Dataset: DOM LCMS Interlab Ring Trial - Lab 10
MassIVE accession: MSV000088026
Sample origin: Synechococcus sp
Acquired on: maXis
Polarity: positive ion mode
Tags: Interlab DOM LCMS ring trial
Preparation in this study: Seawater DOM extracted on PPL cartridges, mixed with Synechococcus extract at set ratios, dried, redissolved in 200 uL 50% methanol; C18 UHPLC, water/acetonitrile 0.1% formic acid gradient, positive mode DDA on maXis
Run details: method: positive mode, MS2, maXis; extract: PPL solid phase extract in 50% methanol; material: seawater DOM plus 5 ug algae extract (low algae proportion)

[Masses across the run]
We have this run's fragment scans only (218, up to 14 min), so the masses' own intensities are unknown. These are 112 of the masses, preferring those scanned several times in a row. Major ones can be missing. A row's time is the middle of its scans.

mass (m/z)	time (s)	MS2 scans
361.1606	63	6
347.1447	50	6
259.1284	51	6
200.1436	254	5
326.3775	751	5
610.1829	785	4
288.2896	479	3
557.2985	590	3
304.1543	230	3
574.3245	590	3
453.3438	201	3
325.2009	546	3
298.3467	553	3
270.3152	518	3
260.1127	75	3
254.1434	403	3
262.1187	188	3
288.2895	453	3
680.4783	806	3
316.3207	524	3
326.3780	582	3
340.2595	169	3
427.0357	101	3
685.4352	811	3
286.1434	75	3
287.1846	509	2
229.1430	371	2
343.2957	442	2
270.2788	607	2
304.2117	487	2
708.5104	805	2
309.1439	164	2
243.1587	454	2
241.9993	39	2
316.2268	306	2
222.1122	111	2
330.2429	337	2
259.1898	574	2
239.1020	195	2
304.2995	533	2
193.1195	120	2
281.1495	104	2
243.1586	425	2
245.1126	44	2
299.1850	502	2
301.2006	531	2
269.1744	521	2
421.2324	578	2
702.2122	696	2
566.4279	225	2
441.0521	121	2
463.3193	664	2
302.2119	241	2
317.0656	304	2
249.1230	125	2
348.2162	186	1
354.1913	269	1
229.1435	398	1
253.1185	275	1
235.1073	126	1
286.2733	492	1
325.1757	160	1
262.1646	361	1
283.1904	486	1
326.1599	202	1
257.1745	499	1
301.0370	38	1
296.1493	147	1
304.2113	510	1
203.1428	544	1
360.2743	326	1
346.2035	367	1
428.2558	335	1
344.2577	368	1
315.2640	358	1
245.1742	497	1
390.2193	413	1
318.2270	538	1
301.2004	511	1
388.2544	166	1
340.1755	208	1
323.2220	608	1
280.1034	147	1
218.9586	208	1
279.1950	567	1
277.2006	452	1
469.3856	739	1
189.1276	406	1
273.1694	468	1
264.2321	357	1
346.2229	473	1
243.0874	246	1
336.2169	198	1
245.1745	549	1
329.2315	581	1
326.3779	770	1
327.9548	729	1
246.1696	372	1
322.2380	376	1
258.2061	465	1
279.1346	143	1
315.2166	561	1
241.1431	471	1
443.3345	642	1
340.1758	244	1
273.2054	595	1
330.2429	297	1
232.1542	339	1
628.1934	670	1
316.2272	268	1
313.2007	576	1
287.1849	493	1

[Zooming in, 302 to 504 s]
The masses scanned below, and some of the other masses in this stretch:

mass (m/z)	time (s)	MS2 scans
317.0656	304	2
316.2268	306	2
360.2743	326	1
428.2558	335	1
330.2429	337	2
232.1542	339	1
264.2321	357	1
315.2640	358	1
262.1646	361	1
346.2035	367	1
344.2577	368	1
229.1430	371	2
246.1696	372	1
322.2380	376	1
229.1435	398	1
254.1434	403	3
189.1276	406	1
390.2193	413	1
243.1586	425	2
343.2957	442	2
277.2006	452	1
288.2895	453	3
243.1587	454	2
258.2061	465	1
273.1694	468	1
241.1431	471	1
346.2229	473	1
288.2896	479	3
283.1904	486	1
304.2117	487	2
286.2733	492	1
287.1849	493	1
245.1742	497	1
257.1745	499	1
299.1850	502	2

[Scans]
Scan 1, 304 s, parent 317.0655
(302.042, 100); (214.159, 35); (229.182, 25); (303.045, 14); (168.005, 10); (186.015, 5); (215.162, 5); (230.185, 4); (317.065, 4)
Ion formula C16H13O7+; adduct and structure open. Class: Flavonoids.
Annotated peaks:
- 317.065 C16H13O7+ (precursor)
- 302.042 C15H10O7+•
- 168.005 C7H4O5+•

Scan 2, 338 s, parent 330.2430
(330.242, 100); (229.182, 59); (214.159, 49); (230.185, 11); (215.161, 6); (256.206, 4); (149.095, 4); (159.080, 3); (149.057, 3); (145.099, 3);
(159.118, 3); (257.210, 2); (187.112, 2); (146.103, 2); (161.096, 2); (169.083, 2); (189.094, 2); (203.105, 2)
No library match. Candidate ion formulas, none certain: C21H32NO2+ 0.85. The first would be C21H31NO2 as [M+H]+. If C21H32NO2+: assigned product ions: 256.206 C18H26N+, 214.159 C15H20N+, 187.112 C13H15O+, 159.080 C11H11O+, 149.095 C10H13O+.

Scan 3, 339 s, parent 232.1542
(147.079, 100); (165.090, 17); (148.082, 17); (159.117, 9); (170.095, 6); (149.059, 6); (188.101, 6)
Ion formula C11H22NO4+; adduct and structure open.
Annotated peaks:
- 165.090 C10H13O2+
- 147.079 C10H11O+

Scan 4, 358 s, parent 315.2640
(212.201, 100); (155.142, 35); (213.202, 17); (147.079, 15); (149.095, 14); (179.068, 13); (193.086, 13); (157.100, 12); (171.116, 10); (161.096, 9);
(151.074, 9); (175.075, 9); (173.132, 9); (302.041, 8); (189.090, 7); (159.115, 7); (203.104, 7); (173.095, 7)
Ion formula probably C17H35N2O3+.
Annotated peaks:
- 212.201 C13H26NO+
- 173.132 C13H17+
- 173.095 C12H13O+
- 171.116 C13H15+
- 161.096 C11H13O+
- 157.100 C12H13+
- 155.142 C10H19O+
- 151.074 C9H11O2+
- 149.095 C10H13O+
- 147.079 C10H11O+

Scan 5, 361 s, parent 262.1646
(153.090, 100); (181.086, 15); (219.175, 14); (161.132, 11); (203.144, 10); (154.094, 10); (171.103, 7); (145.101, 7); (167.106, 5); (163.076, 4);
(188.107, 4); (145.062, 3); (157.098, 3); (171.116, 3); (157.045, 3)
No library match. Candidate ion formulas, none certain: C12H24NO5+ 0.54. If C12H24NO5+: fragment formulas: 181.086 C10H13O3+, 167.106 C10H15O2+, 153.090 C9H13O2+, 145.101 C11H13+.

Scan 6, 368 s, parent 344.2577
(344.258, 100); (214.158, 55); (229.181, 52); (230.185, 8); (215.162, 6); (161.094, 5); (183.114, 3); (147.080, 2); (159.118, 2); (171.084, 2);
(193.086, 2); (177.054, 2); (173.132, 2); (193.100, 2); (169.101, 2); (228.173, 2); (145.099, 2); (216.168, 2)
Ion formula C22H34NO2+; adduct and structure open.
Annotated peaks:
- 344.258 C22H34NO2+ (precursor)
- 229.181 C16H23N+•
- 214.158 C15H20N+
- 173.132 C13H17+
- 147.080 C10H11O+

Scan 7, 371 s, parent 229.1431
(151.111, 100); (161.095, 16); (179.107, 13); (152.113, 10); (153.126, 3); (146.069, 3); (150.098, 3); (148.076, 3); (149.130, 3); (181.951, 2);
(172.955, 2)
Ion formula probably C12H21O4+. Another ion of the same compound would help confirm this.
Annotated peaks:
- 161.095 C11H13O+
- 151.111 C10H15O+ loss of C2H6O3

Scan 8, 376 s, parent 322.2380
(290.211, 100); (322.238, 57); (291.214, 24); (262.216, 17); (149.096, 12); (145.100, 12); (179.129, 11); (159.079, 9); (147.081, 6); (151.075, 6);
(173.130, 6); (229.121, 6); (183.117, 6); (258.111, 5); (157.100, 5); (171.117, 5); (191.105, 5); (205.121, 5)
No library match. Candidate ion formulas, none certain: C19H32NO3+ 0.78. The first would be C19H31NO3 as [M+H]+. If C19H32NO3+: peaks explained: 290.211 C18H28NO2+, 262.216 C17H28NO+, 205.121 C13H17O2+, 191.105 C12H15O2+, 159.079 C11H11O+, 157.100 C12H13+, 151.075 C9H11O2+, 149.096 C10H13O+, 145.100 C11H13+. Losses from the precursor: CH4O to 290.211, C2H4O2 to 262.216.

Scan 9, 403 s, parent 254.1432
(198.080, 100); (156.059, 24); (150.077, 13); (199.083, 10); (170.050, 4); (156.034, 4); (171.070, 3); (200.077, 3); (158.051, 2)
[M+H]+ of Irgarol (C11H19N5S); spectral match. CSc1nc(NC2CC2)nc(NC(C)(C)C)n1. Class: Triazines.
Annotated peaks:
- 198.080 C7H12N5S+ from *Nc1nc(NC2CC2)nc(SC)n1
- 171.070 C6H11N4S+ loss of C5H9N
- 170.050 C5H8N5S+ loss of C6H12
- 156.059 C6H10N3S+ loss of C5H10N2
- 150.077 C6H8N5+

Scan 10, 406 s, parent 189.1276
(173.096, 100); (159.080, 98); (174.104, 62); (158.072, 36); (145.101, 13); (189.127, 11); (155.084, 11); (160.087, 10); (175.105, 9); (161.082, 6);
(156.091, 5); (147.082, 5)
Ion formula C13H17O+; adduct and structure open.
Annotated peaks:
- 189.127 C13H17O+ (precursor)
- 174.104 C12H14O+•
- 173.096 C12H13O+ loss of CH4
- 159.080 C11H11O+ loss of C2H6
- 145.101 C11H13+ loss of C2H4O

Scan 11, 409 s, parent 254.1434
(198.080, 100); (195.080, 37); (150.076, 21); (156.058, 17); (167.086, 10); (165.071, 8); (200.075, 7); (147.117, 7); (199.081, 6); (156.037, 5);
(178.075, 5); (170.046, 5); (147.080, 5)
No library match. Formula: undetermined. Losses from the precursor: C4H8 to 198.080. By mass alone: 147.117 C11H15+.

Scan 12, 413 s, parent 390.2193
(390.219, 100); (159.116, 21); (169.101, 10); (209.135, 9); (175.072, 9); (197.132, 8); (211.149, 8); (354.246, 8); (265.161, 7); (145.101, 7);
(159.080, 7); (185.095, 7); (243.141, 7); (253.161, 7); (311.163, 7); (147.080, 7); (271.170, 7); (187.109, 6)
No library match. Formula: undetermined. By mass alone: 169.101 C13H13+, 159.116 C12H15+, 145.101 C11H13+.

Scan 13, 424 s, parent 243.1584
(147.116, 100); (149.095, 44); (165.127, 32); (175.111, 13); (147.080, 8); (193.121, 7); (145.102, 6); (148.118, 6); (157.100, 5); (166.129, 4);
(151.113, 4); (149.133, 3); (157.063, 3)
Ion C13H23O4+, likely [M+H]+ of C13H22O4; structure open.
Annotated peaks:
- 193.121 C12H17O2+
- 175.111 C12H15O+
- 165.127 C11H17O+ loss of C2H6O3
- 157.100 C12H13+
- 149.095 C10H13O+
- 147.116 C11H15+
- 147.080 C10H11O+

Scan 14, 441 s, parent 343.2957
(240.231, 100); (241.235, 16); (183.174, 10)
Ion formula C19H39N2O3+; adduct and structure open. Class: Carboxylic acids and derivatives.
Annotated peaks:
- 240.231 C15H30NO+
- 183.174 C12H23O+

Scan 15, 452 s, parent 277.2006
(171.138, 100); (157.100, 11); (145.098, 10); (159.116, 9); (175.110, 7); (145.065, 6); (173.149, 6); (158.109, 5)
Ion formula probably C14H29O5+.
Chance of each structure for C14H28O5 [M+H]+:
- 2-[2-(2-hydroxyethoxy)ethoxy]ethyl octanoate, CCCCCCCC(=O)OCCOCCOCCO 20%
- none of these 80%
Annotated peaks:
- 171.138 C10H19O2+
- 159.116 C12H15+

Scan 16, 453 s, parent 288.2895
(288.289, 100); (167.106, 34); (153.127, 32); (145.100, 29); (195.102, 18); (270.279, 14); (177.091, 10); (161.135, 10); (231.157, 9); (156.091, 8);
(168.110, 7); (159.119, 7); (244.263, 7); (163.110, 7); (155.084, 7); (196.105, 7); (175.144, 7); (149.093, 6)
Ion formula C17H38NO2+; adduct and structure open.

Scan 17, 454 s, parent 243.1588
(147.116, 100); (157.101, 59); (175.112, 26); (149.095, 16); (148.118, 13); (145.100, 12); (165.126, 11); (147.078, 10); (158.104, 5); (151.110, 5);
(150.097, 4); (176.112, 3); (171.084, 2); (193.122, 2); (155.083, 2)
Ion C13H23O4+, likely [M+H]+ of C13H22O4; structure open.
Annotated peaks:
- 175.112 C12H15O+
- 165.126 C11H17O+ loss of C2H6O3
- 157.101 C12H13+
- 149.095 C10H13O+
- 147.116 C11H15+
- 145.100 C11H13+

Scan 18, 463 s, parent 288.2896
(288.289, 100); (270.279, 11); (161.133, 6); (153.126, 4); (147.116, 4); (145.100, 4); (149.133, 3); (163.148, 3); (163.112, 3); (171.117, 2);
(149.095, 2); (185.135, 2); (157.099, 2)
Ion formula probably C17H38NO2+.

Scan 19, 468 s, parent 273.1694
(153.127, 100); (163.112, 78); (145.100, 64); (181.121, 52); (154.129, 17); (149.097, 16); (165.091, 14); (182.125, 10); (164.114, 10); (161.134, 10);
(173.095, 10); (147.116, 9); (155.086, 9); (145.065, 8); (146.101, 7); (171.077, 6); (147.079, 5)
Ion C14H25O5+, likely [M+H]+ of C14H24O5; structure open.
Annotated peaks:
- 181.121 C11H17O2+ loss of C3H8O3
- 173.095 C12H13O+
- 163.112 C11H15O+
- 155.086 C12H11+
- 153.127 C10H17O+
- 147.116 C11H15+
- 145.100 C11H13+
- 145.065 C10H9O+

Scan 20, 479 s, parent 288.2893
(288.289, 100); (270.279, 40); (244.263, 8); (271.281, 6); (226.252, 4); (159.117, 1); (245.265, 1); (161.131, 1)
Ion formula C17H38NO2+; adduct and structure open.
Chance of each structure for C17H37NO2 [M+H]+:
- 1-[1-hydroxyethyl(tridecyl)amino]ethanol, CCCCCCCCCCCCCN(C(C)O)C(C)O 34%
- none of these 66%
Annotated peaks:
- 288.289 C17H38NO2+ (precursor)
- 270.279 C17H36NO+ loss of H2O
- 244.263 C15H34NO+ loss of C2H4O
- 226.252 C15H32N+ loss of C2H6O2

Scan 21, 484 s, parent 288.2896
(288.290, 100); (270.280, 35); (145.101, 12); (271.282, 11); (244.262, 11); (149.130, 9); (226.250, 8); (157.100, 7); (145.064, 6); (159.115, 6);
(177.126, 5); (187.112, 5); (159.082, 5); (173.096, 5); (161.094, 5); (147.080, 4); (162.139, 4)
Ion formula probably C17H38NO2+.

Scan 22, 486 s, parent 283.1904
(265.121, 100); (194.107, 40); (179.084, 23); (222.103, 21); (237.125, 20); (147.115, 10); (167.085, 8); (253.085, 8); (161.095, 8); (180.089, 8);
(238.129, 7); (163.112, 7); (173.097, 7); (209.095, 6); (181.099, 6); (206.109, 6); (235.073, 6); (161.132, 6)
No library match. Formula: undetermined. By mass alone: 163.112 C11H15O+, 161.132 C12H17+.

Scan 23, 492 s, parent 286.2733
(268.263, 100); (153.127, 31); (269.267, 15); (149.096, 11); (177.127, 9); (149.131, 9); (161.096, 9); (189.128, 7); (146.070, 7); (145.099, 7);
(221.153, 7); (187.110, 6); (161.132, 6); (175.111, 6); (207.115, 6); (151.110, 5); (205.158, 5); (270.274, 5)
Ion formula C17H36NO2+; adduct and structure open.
Chance of each structure for C17H35NO2 [M+H]+:
- 3-dehydro-15-methylhexadecasphinganine, CC(C)CCCCCCCCCCCC(=O)C(N)CO 5%
- none of these 95%
Annotated peaks:
- 268.263 C17H34NO+ loss of H2O
- 153.127 C10H17O+

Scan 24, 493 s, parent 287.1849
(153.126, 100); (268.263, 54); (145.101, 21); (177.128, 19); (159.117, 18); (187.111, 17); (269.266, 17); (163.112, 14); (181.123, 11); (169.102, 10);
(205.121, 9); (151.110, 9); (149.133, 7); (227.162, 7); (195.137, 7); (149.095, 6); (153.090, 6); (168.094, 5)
Ion formula C15H27O5+; adduct and structure open. Another ion of the same compound would help confirm this.
Annotated peaks:
- 205.121 C13H17O2+
- 195.137 C12H19O2+ loss of C3H8O3
- 187.111 C13H15O+
- 181.123 C11H17O2+
- 159.117 C12H15+
- 153.126 C10H17O+
- 153.090 C9H13O2+
- 151.110 C10H15O+
- 149.095 C10H13O+
- 145.101 C11H13+

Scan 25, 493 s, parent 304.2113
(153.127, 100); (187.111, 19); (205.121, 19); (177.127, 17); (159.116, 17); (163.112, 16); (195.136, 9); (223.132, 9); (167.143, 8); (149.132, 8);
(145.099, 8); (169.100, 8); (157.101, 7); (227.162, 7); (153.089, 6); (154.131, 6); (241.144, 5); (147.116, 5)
Ion C15H30NO5+, likely [M+NH4]+ of C15H26O5; structure open.
Annotated peaks:
- 241.144 C13H21O4+
- 223.132 C13H19O3+
- 205.121 C13H17O2+
- 187.111 C13H15O+
- 177.127 C12H17O+
- 167.143 C11H19O+
- 163.112 C11H15O+
- 159.116 C12H15+
- 157.101 C12H13+
- 153.127 C10H17O+
- 149.132 C11H17+
- 147.116 C11H15+

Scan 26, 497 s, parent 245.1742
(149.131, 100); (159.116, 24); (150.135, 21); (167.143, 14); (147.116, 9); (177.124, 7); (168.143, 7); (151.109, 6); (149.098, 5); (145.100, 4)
Ion C13H25O4+, likely [M+H]+ of C13H24O4; structure open.
Chance of each structure for C13H24O4 [M+H]+:
- 12-methoxy-12-oxododecanoic acid, COC(=O)CCCCCCCCCCC(=O)O 6%
- Brassylic acid, O=C(O)CCCCCCCCCCCC(=O)O 4%
- none of these 90%
Annotated peaks:
- 167.143 C11H19O+ loss of C2H6O3
- 159.116 C12H15+
- 149.131 C11H17+
- 147.116 C11H15+
- 145.100 C11H13+

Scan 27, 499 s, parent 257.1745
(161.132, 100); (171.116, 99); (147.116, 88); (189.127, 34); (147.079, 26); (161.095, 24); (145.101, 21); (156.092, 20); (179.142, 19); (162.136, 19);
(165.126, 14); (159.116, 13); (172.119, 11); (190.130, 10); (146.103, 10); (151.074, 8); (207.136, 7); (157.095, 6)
Ion C14H25O4+, likely [M+H]+ of C14H24O4; structure open.
Annotated peaks:
- 189.127 C13H17O+
- 179.142 C12H19O+ loss of C2H6O3
- 171.116 C13H15+
- 161.132 C12H17+
- 161.095 C11H13O+
- 159.116 C12H15+
- 156.092 C12H12+•
- 147.116 C11H15+
- 145.101 C11H13+

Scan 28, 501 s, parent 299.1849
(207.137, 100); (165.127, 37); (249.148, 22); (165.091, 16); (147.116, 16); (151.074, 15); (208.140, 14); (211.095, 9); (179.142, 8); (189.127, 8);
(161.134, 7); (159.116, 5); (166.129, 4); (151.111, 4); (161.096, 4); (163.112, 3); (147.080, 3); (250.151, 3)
Ion C16H27O5+, likely [M+H]+ of C16H26O5; structure open.
Annotated peaks:
- 249.148 C15H21O3+
- 211.095 C11H15O4+ loss of C5H12O
- 207.137 C13H19O2+ loss of C3H8O3
- 189.127 C13H17O+
- 179.142 C12H19O+
- 165.127 C11H17O+
- 165.091 C10H13O2+
- 159.116 C12H15+
- 151.111 C10H15O+
- 151.074 C9H11O2+
- 147.116 C11H15+

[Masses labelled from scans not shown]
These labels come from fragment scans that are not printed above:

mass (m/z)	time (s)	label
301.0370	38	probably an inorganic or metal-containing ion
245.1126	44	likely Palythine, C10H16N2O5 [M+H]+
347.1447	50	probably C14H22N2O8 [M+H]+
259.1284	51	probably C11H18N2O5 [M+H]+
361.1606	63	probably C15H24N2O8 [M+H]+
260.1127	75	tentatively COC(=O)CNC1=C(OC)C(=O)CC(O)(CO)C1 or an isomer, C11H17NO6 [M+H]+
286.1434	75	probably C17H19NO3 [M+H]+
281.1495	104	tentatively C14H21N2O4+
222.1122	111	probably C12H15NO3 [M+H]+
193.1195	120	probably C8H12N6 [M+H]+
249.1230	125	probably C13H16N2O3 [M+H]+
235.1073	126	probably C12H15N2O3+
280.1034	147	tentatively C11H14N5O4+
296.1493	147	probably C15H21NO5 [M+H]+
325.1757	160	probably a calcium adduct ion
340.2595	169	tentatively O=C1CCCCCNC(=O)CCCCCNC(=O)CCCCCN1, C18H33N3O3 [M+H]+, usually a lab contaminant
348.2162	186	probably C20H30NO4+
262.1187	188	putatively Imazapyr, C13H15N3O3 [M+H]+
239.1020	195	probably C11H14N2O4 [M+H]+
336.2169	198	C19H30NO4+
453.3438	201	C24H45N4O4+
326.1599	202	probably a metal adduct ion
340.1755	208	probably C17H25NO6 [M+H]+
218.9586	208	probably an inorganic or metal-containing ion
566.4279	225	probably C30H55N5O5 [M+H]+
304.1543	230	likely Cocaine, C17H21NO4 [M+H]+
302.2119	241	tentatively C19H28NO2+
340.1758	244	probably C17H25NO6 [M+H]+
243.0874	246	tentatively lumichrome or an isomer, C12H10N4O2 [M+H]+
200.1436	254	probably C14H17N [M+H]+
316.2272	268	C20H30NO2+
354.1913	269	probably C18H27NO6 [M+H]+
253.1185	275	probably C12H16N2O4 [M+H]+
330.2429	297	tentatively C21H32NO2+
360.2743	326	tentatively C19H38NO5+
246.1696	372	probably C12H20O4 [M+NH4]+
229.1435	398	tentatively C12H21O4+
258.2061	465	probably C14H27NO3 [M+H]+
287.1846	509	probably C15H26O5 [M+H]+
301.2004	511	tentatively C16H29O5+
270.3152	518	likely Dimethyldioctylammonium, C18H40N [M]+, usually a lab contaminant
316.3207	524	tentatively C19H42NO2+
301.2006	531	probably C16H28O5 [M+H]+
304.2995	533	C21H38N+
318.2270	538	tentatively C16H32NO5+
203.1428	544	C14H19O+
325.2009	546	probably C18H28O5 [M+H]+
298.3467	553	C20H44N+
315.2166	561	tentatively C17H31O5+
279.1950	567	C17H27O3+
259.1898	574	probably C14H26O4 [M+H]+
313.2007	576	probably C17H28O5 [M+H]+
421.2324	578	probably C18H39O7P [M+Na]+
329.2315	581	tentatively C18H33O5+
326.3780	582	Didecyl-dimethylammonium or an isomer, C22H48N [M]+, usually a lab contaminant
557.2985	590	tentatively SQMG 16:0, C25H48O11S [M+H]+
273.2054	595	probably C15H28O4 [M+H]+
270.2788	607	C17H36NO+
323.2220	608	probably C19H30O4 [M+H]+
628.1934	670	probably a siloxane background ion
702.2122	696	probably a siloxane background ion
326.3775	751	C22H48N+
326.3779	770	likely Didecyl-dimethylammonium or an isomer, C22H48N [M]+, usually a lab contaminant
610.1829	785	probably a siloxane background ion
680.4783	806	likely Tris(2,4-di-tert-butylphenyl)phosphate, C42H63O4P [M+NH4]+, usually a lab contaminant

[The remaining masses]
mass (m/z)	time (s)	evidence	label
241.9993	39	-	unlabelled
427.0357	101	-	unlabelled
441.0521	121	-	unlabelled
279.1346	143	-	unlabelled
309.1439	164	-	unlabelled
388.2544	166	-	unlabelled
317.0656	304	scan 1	C16H13O7+
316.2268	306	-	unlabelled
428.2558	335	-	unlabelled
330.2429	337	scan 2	unlabelled
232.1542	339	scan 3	C11H22NO4+
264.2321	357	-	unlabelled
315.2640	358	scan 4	tentatively C17H35N2O3+
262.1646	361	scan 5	unlabelled
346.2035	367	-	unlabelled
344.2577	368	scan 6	C22H34NO2+
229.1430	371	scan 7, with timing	probably [M+H]+ of the molecule that gives 246.1696 (C12H20O4)
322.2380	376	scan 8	unlabelled
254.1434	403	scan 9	putatively Irgarol, C11H19N5S [M+H]+
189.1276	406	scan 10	C13H17O+
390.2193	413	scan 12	unlabelled
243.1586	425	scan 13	probably C13H22O4 [M+H]+
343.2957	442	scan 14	C19H39N2O3+
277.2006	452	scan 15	tentatively C14H29O5+
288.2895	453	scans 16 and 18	probably C17H38NO2+
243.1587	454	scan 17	probably C13H22O4 [M+H]+
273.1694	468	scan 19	probably C14H24O5 [M+H]+
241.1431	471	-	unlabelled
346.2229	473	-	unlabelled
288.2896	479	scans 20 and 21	C17H38NO2+
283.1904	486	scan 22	unlabelled
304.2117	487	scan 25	probably C15H26O5 [M+NH4]+
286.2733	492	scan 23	C17H36NO2+
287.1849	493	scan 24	probably C15H27O5+
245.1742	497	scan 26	probably C13H24O4 [M+H]+
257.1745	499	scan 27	probably C14H24O4 [M+H]+
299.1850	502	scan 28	probably C16H26O5 [M+H]+
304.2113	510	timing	probably [M+NH4]+ of the molecule that gives 287.1846 (C15H26O5)
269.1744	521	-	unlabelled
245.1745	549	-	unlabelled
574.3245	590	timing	probably [M+NH4]+ of the molecule that gives 557.2985 (tentatively SQMG 16:0)
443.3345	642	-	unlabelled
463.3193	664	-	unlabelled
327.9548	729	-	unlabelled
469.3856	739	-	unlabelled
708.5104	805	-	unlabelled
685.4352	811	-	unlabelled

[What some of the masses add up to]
- At 372 s, 2 masses probably come from one molecule, C12H20O4: 246.1696 [M+NH4]+ and 229.1430 [M+H]+.
- At 509 s, 2 masses probably come from one molecule, C15H26O5: 287.1846 [M+H]+ and 304.2113 [M+NH4]+.
- At 590 s, 2 masses probably come from one molecule, tentatively SQMG 16:0 (C25H48O11S): 557.2985 [M+H]+ and 574.3245 [M+NH4]+.